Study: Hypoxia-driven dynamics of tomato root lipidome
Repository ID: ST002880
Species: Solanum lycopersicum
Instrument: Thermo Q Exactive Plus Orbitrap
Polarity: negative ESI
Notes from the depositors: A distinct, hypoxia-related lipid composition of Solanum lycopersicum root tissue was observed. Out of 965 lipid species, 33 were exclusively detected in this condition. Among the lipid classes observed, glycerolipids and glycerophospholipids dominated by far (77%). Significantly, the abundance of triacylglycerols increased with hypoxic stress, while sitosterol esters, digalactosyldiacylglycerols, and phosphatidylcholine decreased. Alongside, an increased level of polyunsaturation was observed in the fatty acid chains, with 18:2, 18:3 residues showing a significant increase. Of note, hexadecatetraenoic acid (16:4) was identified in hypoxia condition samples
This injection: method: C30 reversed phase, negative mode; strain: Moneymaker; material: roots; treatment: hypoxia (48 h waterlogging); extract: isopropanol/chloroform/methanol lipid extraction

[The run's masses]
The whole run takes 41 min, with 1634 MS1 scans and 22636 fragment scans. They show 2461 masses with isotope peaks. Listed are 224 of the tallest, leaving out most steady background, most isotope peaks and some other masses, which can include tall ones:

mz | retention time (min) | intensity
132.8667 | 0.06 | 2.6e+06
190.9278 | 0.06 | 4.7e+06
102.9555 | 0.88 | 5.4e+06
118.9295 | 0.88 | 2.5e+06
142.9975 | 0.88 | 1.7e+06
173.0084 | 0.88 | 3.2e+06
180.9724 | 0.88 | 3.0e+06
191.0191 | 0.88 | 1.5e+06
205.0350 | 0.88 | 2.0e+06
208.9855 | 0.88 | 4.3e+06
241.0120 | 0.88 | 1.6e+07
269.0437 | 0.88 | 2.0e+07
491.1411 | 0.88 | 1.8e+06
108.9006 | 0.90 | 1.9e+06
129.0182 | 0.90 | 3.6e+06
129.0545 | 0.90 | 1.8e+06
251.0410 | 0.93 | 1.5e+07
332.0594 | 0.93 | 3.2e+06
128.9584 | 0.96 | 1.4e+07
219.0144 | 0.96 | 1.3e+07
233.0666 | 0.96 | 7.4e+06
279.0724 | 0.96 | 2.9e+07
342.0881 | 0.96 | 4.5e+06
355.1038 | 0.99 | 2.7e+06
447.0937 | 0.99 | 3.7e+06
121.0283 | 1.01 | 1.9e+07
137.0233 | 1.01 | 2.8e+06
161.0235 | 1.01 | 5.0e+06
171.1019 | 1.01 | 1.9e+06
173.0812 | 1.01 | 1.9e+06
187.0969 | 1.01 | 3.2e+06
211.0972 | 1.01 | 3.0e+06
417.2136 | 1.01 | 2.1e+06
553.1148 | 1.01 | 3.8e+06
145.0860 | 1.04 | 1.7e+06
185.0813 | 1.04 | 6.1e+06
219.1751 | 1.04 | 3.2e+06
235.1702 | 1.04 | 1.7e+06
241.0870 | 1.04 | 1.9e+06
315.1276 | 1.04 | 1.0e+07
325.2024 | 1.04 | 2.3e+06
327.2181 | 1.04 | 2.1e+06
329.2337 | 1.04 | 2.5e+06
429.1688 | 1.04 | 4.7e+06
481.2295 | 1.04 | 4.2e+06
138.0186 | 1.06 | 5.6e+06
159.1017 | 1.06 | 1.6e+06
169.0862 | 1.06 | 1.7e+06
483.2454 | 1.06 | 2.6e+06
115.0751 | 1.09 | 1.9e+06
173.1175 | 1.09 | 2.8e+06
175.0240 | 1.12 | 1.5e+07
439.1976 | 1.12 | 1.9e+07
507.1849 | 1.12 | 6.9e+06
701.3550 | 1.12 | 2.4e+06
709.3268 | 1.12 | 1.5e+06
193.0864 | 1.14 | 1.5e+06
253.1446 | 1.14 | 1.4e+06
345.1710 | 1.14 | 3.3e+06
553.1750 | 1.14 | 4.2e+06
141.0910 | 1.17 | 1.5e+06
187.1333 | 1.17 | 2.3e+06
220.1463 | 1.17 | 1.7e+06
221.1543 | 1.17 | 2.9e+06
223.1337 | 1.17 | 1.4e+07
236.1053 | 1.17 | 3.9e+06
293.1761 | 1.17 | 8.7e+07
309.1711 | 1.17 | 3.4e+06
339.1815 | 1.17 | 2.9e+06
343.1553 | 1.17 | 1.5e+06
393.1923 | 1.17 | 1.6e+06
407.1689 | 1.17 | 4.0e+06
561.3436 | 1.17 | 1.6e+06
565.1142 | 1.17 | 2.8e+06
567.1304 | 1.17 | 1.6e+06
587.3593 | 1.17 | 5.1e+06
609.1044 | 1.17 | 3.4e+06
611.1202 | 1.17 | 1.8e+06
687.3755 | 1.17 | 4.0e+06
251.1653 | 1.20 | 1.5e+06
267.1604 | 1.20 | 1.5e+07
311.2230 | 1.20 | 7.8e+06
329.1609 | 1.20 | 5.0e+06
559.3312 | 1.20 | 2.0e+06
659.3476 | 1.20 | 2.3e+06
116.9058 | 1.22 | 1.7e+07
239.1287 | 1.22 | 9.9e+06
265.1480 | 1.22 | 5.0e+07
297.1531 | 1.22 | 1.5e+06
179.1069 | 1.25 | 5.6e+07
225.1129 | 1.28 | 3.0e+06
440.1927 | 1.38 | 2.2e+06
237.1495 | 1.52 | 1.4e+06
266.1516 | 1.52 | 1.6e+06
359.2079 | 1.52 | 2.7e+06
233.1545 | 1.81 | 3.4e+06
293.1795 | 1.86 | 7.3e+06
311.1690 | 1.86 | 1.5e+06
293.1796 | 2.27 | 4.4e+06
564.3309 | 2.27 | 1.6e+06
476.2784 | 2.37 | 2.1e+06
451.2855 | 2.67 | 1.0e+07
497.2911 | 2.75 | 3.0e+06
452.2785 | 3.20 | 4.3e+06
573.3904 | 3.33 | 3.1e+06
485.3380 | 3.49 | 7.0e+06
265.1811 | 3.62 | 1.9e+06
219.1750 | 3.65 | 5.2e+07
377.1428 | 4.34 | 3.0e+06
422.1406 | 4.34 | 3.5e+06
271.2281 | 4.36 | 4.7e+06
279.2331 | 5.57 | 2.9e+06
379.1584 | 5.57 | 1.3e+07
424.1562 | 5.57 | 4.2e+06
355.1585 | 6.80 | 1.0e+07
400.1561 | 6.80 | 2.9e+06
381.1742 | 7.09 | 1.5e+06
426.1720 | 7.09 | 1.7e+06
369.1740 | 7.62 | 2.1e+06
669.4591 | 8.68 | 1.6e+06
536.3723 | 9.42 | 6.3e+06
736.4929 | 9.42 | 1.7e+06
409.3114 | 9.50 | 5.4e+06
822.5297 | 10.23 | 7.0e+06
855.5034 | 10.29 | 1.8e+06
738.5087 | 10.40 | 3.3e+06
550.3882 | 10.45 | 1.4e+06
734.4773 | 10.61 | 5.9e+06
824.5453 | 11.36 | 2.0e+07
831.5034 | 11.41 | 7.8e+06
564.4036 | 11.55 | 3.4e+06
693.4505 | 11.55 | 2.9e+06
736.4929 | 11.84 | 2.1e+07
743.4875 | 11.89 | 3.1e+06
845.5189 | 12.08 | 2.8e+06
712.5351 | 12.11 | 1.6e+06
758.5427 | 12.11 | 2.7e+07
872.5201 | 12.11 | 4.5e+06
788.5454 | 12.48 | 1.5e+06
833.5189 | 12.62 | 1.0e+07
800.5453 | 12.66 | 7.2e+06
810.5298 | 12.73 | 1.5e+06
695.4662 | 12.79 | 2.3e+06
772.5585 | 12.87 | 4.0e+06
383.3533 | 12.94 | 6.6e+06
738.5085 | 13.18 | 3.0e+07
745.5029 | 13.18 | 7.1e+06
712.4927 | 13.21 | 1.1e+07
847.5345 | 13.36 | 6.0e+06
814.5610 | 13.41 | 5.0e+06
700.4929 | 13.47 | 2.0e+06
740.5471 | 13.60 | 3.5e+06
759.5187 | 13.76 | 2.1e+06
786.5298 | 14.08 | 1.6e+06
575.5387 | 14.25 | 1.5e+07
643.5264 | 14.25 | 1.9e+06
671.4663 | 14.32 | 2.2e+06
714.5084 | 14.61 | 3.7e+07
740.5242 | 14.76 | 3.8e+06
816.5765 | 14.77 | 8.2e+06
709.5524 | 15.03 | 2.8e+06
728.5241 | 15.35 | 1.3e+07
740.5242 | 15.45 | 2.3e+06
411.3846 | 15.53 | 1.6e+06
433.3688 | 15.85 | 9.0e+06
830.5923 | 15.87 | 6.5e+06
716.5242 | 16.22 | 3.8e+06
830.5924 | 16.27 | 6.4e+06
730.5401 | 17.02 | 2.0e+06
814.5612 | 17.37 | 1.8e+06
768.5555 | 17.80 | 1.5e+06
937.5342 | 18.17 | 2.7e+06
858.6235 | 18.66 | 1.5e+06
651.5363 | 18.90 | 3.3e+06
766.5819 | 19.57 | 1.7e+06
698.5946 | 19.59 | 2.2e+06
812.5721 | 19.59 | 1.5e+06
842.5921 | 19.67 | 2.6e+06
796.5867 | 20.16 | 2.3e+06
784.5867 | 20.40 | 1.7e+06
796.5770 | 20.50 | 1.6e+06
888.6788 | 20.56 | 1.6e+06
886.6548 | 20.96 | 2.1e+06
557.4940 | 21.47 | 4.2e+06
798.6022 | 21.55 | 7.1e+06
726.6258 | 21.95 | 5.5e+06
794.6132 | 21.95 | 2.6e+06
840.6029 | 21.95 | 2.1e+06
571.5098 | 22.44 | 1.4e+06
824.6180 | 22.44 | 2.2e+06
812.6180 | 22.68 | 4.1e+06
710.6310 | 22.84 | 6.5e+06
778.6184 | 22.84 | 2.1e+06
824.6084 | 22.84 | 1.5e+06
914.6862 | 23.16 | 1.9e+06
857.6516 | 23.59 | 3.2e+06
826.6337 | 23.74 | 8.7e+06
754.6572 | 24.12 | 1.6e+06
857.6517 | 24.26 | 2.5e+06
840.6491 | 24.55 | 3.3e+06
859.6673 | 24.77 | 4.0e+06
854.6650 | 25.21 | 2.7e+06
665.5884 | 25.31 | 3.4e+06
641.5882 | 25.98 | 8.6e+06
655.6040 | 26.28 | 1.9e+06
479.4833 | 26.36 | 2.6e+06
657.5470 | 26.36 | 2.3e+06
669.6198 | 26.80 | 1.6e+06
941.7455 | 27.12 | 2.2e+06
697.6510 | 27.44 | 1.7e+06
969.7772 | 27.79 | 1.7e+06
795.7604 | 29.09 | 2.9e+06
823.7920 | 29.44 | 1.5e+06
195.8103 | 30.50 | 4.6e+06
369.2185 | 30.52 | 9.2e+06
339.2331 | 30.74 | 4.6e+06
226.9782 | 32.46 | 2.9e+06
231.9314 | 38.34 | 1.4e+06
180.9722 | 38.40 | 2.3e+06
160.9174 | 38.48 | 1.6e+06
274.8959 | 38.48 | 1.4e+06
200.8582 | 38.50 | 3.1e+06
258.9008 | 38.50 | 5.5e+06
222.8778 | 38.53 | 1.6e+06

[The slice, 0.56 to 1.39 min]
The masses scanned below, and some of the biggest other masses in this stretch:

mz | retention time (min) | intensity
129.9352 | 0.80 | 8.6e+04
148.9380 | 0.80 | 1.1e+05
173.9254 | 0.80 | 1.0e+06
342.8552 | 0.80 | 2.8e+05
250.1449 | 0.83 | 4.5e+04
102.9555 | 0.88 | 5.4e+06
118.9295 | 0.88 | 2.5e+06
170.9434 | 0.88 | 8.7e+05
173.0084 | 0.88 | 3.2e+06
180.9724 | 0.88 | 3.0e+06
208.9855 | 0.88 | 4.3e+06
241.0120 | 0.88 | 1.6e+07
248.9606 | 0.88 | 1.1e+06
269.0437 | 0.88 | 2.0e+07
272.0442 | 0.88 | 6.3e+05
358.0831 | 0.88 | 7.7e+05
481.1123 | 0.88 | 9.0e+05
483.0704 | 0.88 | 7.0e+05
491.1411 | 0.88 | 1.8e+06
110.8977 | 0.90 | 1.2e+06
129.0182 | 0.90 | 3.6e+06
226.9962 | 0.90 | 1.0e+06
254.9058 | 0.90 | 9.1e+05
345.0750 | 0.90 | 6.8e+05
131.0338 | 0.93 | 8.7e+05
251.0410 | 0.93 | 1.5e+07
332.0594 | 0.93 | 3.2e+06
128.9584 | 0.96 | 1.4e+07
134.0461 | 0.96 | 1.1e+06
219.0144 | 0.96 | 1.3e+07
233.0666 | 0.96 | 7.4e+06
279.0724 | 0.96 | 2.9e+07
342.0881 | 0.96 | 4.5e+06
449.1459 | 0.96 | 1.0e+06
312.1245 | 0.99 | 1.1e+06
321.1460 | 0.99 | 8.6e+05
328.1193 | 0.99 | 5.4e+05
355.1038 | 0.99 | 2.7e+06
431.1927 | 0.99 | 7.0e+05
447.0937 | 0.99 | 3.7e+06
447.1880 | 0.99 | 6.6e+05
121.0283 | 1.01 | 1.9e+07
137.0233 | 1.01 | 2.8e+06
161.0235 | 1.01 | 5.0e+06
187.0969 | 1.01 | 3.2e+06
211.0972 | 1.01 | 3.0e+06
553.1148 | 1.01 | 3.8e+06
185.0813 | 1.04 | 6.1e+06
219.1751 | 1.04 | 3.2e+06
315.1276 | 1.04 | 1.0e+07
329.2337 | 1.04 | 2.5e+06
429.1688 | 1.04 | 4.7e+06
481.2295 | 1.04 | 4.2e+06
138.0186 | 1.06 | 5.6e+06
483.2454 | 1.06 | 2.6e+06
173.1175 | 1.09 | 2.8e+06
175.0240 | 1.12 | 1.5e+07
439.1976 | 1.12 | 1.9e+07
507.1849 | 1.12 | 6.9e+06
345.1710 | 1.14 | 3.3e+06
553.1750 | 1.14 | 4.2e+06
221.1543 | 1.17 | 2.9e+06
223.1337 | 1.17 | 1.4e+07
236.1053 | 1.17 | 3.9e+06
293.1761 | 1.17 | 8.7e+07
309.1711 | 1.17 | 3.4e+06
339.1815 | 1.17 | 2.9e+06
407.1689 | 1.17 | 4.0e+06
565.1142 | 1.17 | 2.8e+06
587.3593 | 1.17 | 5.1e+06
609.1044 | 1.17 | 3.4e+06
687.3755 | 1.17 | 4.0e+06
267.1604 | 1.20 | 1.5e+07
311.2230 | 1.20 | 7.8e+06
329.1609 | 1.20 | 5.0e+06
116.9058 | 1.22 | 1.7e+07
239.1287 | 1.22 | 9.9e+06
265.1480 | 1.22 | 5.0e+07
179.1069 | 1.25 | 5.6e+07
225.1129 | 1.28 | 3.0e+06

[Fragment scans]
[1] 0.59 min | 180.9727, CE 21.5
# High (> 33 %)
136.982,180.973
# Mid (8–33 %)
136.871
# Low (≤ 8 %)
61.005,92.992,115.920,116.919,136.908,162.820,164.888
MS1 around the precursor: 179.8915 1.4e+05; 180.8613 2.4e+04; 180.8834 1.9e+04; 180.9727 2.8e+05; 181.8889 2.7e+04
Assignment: Likely inorganic or metal-containing ion. Confidence 0.80.

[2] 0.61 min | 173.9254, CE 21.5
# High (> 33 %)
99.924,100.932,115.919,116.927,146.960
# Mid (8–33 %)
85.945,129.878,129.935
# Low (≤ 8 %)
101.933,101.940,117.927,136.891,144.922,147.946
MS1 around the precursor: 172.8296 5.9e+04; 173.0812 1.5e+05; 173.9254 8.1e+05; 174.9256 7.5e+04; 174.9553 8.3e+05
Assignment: Likely inorganic or metal-containing ion. Confidence 0.80.

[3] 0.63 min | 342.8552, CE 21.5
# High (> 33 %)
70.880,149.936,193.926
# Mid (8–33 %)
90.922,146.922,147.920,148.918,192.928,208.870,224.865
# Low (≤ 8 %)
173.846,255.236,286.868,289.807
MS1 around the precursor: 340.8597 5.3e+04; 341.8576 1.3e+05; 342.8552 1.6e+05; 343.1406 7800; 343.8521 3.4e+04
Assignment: Likely inorganic or metal-containing ion. Confidence 0.80.

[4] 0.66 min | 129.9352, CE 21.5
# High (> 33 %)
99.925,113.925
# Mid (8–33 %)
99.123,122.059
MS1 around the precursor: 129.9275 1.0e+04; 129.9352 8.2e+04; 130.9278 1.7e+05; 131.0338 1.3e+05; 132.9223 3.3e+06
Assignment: Likely inorganic or metal-containing ion. Confidence 0.65.

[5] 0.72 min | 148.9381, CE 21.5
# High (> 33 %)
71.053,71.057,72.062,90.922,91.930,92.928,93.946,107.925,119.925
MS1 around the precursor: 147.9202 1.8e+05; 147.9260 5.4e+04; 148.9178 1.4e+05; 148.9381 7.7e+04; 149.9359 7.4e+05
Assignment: Likely inorganic or metal-containing ion. Confidence 0.80. The spectrum may be mixed.

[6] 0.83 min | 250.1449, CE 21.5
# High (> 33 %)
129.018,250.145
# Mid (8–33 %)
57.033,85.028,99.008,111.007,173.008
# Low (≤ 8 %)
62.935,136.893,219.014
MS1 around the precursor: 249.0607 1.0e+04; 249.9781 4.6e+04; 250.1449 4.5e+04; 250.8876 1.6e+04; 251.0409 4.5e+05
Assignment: Likely inorganic or metal-containing ion. This scan alone may not settle the call. Confidence 0.78. The spectrum may be mixed.

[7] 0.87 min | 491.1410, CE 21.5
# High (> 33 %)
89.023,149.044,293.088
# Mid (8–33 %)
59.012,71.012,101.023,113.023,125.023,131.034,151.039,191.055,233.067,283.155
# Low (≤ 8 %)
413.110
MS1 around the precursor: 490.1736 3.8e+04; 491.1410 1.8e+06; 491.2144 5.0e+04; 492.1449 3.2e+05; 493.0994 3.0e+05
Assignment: C19H26O12, seen as [M+HCOO]-. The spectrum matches Gaultherin, COC(=O)c1ccccc1OC1OC(COC2OCC(O)C(O)C2O)C(O)C(O)C1O (MSI level 2). Stereochemistry is not determined.
Peaks:
  m/z 191.055 C7H11O6-
  m/z 233.067 C9H13O7-
  m/z 293.088 C11H17O9- (loss of C9H10O5)
  m/z 413.110 C18H21O11- (loss of C2H6O3)

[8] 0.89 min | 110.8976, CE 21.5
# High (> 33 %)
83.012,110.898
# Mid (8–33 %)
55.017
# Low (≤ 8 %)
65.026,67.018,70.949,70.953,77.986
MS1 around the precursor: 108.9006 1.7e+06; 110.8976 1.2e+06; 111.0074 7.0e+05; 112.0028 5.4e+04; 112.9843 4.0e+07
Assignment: Likely inorganic or metal-containing ion. This scan alone may not settle the call. Confidence 0.78.

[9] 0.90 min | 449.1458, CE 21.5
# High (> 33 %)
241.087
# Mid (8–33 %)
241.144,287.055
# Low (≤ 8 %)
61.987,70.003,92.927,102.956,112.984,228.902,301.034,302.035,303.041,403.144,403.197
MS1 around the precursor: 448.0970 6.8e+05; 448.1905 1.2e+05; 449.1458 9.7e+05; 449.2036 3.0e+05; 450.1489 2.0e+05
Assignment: Best ion formula, uncertain: C22H25O10-. This scan alone may not settle the call. Confidence 0.83.
Peaks:
  m/z 241.087 C15H13O3-
  m/z 287.055 C15H11O6- (loss of C7H14O4)

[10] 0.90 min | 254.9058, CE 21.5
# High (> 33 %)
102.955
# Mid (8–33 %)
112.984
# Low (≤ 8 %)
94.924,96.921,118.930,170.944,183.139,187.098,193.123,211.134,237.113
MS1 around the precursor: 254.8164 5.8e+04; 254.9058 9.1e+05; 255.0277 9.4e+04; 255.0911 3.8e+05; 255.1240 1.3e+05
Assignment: Likely inorganic or metal-containing ion. Confidence 0.80.

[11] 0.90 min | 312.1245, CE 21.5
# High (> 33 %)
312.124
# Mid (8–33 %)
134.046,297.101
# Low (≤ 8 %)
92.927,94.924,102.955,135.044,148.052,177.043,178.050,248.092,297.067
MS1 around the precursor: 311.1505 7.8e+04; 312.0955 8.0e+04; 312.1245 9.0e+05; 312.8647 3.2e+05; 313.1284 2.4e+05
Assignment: Likely feruloyltyramine, COc1cc(C=CC(=O)NCCc2ccc(O)cc2)ccc1O or a close isomer (C18H19NO4, [M-H]-). Confidence 0.83.
Peaks:
  m/z 134.046 C4H8NO4- (loss of C14H10)
  m/z 178.050 C9H8NO3- (loss of C9H10O)
  m/z 248.092 C13H14NO4- (loss of C5H4)
  m/z 297.101 C17H15NO4-•
  m/z 312.124 precursor
Chance of each structure for C18H19NO4 [M-H]-:
  feruloyltyramine, COc1cc(C=CC(=O)NCCc2ccc(O)cc2)ccc1O (49%)
  COc1ccc(C=CC(=O)NCCc2ccc(O)cc2)cc1O (5%)
  N-Caffeoyl O-methyltyramine, COc1ccc(CCNC(=O)C=Cc2ccc(O)c(O)c2)cc1 (4%)
  none of these (42%)

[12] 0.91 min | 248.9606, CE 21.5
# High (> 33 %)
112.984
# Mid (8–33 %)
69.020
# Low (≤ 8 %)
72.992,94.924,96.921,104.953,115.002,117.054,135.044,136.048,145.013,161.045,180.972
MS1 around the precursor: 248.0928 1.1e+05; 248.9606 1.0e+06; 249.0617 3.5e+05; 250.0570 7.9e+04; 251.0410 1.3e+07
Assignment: Likely inorganic or metal-containing ion. Confidence 0.80.

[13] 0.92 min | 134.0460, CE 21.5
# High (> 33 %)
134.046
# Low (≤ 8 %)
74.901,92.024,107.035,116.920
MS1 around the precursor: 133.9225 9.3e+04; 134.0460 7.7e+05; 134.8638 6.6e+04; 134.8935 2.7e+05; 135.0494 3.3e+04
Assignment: Best ion formula, uncertain: C4H8NO4-. This scan alone may not settle the call. Confidence 0.69.
Peaks:
  m/z 107.035 C3H7O4- (loss of HCN)
  m/z 134.046 precursor

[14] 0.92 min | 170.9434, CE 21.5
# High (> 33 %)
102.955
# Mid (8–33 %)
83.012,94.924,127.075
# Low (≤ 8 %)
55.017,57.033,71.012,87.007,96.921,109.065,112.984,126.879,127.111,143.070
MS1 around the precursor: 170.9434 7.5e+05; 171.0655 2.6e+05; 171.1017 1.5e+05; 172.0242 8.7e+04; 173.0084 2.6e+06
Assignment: Likely inorganic or metal-containing ion. Confidence 0.80.

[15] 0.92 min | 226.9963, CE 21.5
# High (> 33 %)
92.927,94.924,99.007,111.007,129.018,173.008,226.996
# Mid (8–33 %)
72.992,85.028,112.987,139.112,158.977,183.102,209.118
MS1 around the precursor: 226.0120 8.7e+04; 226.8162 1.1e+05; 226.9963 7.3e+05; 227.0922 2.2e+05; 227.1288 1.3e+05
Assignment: Ion formula C6H8ClO7-; adduct and structure open. Another ion of the same compound would help confirm this.

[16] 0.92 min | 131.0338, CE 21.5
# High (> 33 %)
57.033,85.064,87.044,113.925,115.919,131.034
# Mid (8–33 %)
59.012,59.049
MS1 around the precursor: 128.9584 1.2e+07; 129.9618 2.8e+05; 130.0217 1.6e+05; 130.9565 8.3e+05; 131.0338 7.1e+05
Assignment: Losses from the precursor: CO2 to 87.044, C2H2O3 to 57.033. The spectrum may be mixed.

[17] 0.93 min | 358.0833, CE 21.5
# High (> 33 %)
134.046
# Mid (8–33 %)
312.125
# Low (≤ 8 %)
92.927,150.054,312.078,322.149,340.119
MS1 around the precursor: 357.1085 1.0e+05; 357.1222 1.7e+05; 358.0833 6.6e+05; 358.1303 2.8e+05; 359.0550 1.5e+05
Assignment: Ion C12H16N5O6S-, likely [M+HCOO]- of C11H15N5O4S; structure open. Confidence 0.77.
Peaks:
  m/z 134.046 C4H8NO4-
  m/z 312.078 C11H14N5O4S- (loss of CH2O2)
Chance of each structure for C11H15N5O4S [M+HCOO]-:
  5'-Deoxy-5'-(methylsulfinyl)adenosine, C[S+]([O-])CC1OC(n2cnc3c(N)ncnc32)C(O)C1O (12%)
  CSOCC1OC(n2cnc3c(N)ncnc32)C(O)C1O (4%)
  none of these (84%)

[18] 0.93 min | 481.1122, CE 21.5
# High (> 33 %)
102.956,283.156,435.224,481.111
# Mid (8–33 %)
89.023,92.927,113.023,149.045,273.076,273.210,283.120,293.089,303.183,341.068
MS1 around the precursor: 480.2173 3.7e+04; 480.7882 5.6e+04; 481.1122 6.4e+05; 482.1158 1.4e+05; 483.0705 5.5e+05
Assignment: Comes out with scan 7, and together they fit one molecule, C19H26O12, as [M+HCOO]- there and [M+Cl]- here. So this ion is probably C19H26ClO12-.

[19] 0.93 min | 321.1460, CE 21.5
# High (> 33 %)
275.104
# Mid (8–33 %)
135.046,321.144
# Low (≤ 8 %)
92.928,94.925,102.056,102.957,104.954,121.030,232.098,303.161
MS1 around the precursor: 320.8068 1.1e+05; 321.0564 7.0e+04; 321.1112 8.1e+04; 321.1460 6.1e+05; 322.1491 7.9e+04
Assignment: Best ion formula, uncertain: C16H21N2O5-. Confidence 0.83.
Peaks:
  m/z 135.046 C8H7O2- (loss of C8H14N2O3)
  m/z 232.098 C13H14NO3- (loss of C3H7NO2)
  m/z 275.104 C14H15N2O4- (loss of C2H6O)
  m/z 321.144 precursor

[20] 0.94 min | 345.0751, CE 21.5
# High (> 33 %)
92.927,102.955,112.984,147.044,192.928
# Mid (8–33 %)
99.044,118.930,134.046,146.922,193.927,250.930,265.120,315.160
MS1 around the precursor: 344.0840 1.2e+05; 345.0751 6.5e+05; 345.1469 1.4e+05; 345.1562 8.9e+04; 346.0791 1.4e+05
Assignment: Likely inorganic or metal-containing ion. Confidence 0.80.

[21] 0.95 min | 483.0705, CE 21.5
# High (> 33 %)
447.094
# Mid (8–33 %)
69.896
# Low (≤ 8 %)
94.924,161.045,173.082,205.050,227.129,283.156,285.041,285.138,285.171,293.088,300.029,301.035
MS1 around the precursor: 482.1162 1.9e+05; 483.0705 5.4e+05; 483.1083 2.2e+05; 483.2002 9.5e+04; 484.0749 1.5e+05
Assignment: Likely quercitrin, CC1OC(Oc2c(-c3ccc(O)c(O)c3)oc3cc(O)cc(O)c3c2=O)C(O)C(O)C1O or a close isomer (C21H20O11, [M+Cl]-). Confidence 0.90. Class: Flavonoids.
Peaks:
  m/z 301.035 C15H9O7- (loss of C6H11ClO4)
  m/z 447.094 C21H19O11- (loss of HCl)
Chance of each structure for C21H20O11 [M+Cl]-:
  quercitrin, CC1OC(Oc2c(-c3ccc(O)c(O)c3)oc3cc(O)cc(O)c3c2=O)C(O)C(O)C1O (34%)
  Quercetin-7-O-rhamnoside, CC1OC(Oc2cc(O)c3c(=O)c(O)c(-c4ccc(O)c(O)c4)oc3c2)C(O)C(O)C1O (18%)
  O=c1c(OC2CC(O)C(O)C(CO)O2)c(-c2ccc(O)c(O)c2)oc2cc(O)cc(O)c12 (7%)
  quercetin 3-O-rhamnofuranoside, CC(O)C1OC(Oc2c(-c3ccc(O)c(O)c3)oc3cc(O)cc(O)c3c2=O)C(O)C1O (5%)
  O=c1c(OC2CC(O)C(O)C(O)C2O)c(-c2ccc(O)c(O)c2)oc2cc(O)cc(O)c12 (4%)
  none of these (32%)

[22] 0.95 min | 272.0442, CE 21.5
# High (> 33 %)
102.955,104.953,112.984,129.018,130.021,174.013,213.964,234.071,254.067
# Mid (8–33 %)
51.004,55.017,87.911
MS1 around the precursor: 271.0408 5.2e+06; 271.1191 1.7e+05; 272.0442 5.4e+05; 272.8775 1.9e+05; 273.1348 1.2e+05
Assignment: Likely inorganic or metal-containing ion. This scan alone may not settle the call. Confidence 0.78.

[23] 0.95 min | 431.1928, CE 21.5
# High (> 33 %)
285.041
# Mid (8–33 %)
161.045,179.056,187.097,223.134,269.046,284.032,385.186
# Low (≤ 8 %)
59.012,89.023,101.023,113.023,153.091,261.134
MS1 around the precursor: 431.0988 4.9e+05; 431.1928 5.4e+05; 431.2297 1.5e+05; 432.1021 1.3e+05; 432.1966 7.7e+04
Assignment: Ion formula C20H31O10-; adduct and structure open. The spectrum may be mixed.

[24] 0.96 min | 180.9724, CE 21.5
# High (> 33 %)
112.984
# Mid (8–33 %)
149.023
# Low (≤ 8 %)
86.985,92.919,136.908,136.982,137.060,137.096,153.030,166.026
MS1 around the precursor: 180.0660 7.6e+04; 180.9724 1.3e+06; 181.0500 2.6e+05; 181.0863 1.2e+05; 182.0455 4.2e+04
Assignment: Likely inorganic or metal-containing ion. This scan alone may not settle the call. Confidence 0.78.

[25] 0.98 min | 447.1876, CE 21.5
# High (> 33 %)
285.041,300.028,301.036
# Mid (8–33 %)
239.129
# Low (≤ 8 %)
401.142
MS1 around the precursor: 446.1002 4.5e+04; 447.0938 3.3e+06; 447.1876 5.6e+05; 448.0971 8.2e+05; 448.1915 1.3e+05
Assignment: Ion formula C20H31O11-; adduct and structure open. This scan alone may not settle the call. The spectrum may be mixed.

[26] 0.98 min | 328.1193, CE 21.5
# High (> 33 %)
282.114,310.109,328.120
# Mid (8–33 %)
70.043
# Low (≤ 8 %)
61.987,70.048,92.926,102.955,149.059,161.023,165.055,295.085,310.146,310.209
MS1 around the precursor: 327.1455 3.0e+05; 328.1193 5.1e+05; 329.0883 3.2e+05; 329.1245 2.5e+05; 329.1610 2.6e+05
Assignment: Losses from the precursor: H2O to 310.109, CH2O2 to 282.114. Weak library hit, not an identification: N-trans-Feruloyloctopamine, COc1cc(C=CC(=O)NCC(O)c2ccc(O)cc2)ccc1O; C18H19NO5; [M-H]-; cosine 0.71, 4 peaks.

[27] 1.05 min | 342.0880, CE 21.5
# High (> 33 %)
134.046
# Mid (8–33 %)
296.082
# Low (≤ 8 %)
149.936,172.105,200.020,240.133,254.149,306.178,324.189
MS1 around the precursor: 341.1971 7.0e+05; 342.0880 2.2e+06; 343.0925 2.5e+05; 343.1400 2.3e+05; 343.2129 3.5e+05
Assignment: Ion formula C12H16N5O5S-; adduct and structure open. Confidence 1.00. Class: 5'-deoxyribonucleosides.
Peaks:
  m/z 134.046 C4H8NO4-
  m/z 296.082 C11H14N5O3S- (loss of CH2O2)

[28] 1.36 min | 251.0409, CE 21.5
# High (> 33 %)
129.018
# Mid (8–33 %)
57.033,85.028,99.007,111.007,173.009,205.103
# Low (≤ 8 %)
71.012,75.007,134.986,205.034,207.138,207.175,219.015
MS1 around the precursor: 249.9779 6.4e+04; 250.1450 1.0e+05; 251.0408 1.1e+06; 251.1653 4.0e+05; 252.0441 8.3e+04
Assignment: Ion formula C8H11O9-; adduct and structure open.

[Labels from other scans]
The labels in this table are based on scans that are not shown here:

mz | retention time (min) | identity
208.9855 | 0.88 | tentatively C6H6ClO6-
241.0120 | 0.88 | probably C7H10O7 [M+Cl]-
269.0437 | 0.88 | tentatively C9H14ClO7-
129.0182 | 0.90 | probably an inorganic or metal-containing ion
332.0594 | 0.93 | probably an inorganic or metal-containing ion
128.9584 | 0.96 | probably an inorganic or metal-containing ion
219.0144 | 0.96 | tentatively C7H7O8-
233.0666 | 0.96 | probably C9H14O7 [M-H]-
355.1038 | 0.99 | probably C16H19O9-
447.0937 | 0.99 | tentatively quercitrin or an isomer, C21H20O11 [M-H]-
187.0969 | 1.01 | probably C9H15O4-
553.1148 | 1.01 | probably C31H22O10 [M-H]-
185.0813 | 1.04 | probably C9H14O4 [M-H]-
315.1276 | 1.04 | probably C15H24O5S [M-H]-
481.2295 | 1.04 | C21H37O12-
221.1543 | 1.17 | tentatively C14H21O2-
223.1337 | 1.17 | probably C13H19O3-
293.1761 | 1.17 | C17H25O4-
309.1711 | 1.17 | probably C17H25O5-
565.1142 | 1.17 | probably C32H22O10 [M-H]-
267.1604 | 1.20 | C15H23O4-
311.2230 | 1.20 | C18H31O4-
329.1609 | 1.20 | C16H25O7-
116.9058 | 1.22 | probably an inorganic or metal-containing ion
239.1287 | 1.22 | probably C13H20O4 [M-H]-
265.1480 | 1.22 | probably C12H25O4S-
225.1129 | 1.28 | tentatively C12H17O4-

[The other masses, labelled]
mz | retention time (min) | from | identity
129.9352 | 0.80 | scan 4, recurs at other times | probably an inorganic or metal-containing ion (perhaps background, or a peak's tail)
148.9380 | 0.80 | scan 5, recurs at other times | probably an inorganic or metal-containing ion (perhaps background, or a peak's tail)
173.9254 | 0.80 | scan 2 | probably an inorganic or metal-containing ion
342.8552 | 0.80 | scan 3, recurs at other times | probably an inorganic or metal-containing ion (perhaps background, or a peak's tail)
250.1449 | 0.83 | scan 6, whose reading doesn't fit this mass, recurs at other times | not assigned (perhaps background, or a peak's tail)
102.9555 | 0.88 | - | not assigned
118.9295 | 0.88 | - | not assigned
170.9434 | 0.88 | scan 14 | probably an inorganic or metal-containing ion
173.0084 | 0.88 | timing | probably an in-source fragment of the molecule that gives 251.0410 (C8H11O9-)
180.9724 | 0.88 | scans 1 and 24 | probably an inorganic or metal-containing ion
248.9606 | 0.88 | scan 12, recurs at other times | probably an inorganic or metal-containing ion (perhaps background, or a peak's tail)
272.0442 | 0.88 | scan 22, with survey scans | probably an isotope peak of 269.0437
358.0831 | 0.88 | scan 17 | probably C11H15N5O4S [M+HCOO]-
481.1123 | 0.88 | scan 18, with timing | probably [M+Cl]- of the molecule that gives 491.1411 (putatively Gaultherin or an isomer)
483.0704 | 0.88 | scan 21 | likely quercitrin or an isomer, C21H20O11 [M+Cl]-
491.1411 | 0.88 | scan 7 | putatively Gaultherin or an isomer, C19H26O12 [M+HCOO]-
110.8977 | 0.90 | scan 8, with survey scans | probably an isotope peak of 108.9006
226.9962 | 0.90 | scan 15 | probably C6H8ClO7-
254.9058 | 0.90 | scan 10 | probably an inorganic or metal-containing ion
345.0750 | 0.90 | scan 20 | probably an inorganic or metal-containing ion
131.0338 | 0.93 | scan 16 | not assigned
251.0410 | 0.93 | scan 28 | probably C8H11O9-
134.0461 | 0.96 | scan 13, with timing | C4H8NO4-, probably an in-source fragment of the molecule that gives 342.0881 (C12H16N5O5S-)
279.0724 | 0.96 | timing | probably [M+HCOO]- of the molecule that gives 233.0666 (C9H14O7)
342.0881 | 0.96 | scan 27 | C12H16N5O5S-
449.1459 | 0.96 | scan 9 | tentatively C22H25O10-
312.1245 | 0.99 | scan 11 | likely feruloyltyramine or an isomer, C18H19NO4 [M-H]-
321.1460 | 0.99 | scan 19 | tentatively C16H21N2O5-
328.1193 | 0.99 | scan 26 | not assigned
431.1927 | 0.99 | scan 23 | probably C20H31O10- (the spectrum may be mixed)
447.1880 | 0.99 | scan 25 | probably C20H31O11- (the spectrum may be mixed)
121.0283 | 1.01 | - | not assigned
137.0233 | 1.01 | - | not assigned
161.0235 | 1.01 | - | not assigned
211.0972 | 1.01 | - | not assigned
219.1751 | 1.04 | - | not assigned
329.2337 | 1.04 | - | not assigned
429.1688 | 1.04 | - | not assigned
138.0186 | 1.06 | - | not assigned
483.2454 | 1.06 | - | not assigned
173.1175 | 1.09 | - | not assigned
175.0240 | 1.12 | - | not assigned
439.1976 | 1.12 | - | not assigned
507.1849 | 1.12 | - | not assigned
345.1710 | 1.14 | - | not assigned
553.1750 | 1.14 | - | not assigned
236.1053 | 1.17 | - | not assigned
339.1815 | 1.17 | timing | probably [M+HCOO]- of the molecule that gives 293.1761 (C17H26O4)
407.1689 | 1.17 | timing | probably [M+CF3COO]- of the molecule that gives 293.1761 (C17H26O4)
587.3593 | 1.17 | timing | probably [2M-H]- of the molecule that gives 293.1761 (C17H26O4)
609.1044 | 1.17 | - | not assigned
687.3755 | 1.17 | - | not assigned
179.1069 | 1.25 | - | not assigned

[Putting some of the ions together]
- At 0.88 min, 2 masses probably come from one molecule, putatively Gaultherin or an isomer (C19H26O12): 491.1411 [M+HCOO]- and 481.1123 [M+Cl]-.
- At 0.96 min, 2 masses probably come from one molecule, C9H14O7: 233.0666 [M-H]- and 279.0724 [M+HCOO]-.
- At 1.17 min, 4 masses probably come from one molecule, C17H26O4: 293.1761 [M-H]-, 339.1815 [M+HCOO]-, 407.1689 [M+CF3COO]- and 587.3593 [2M-H]-.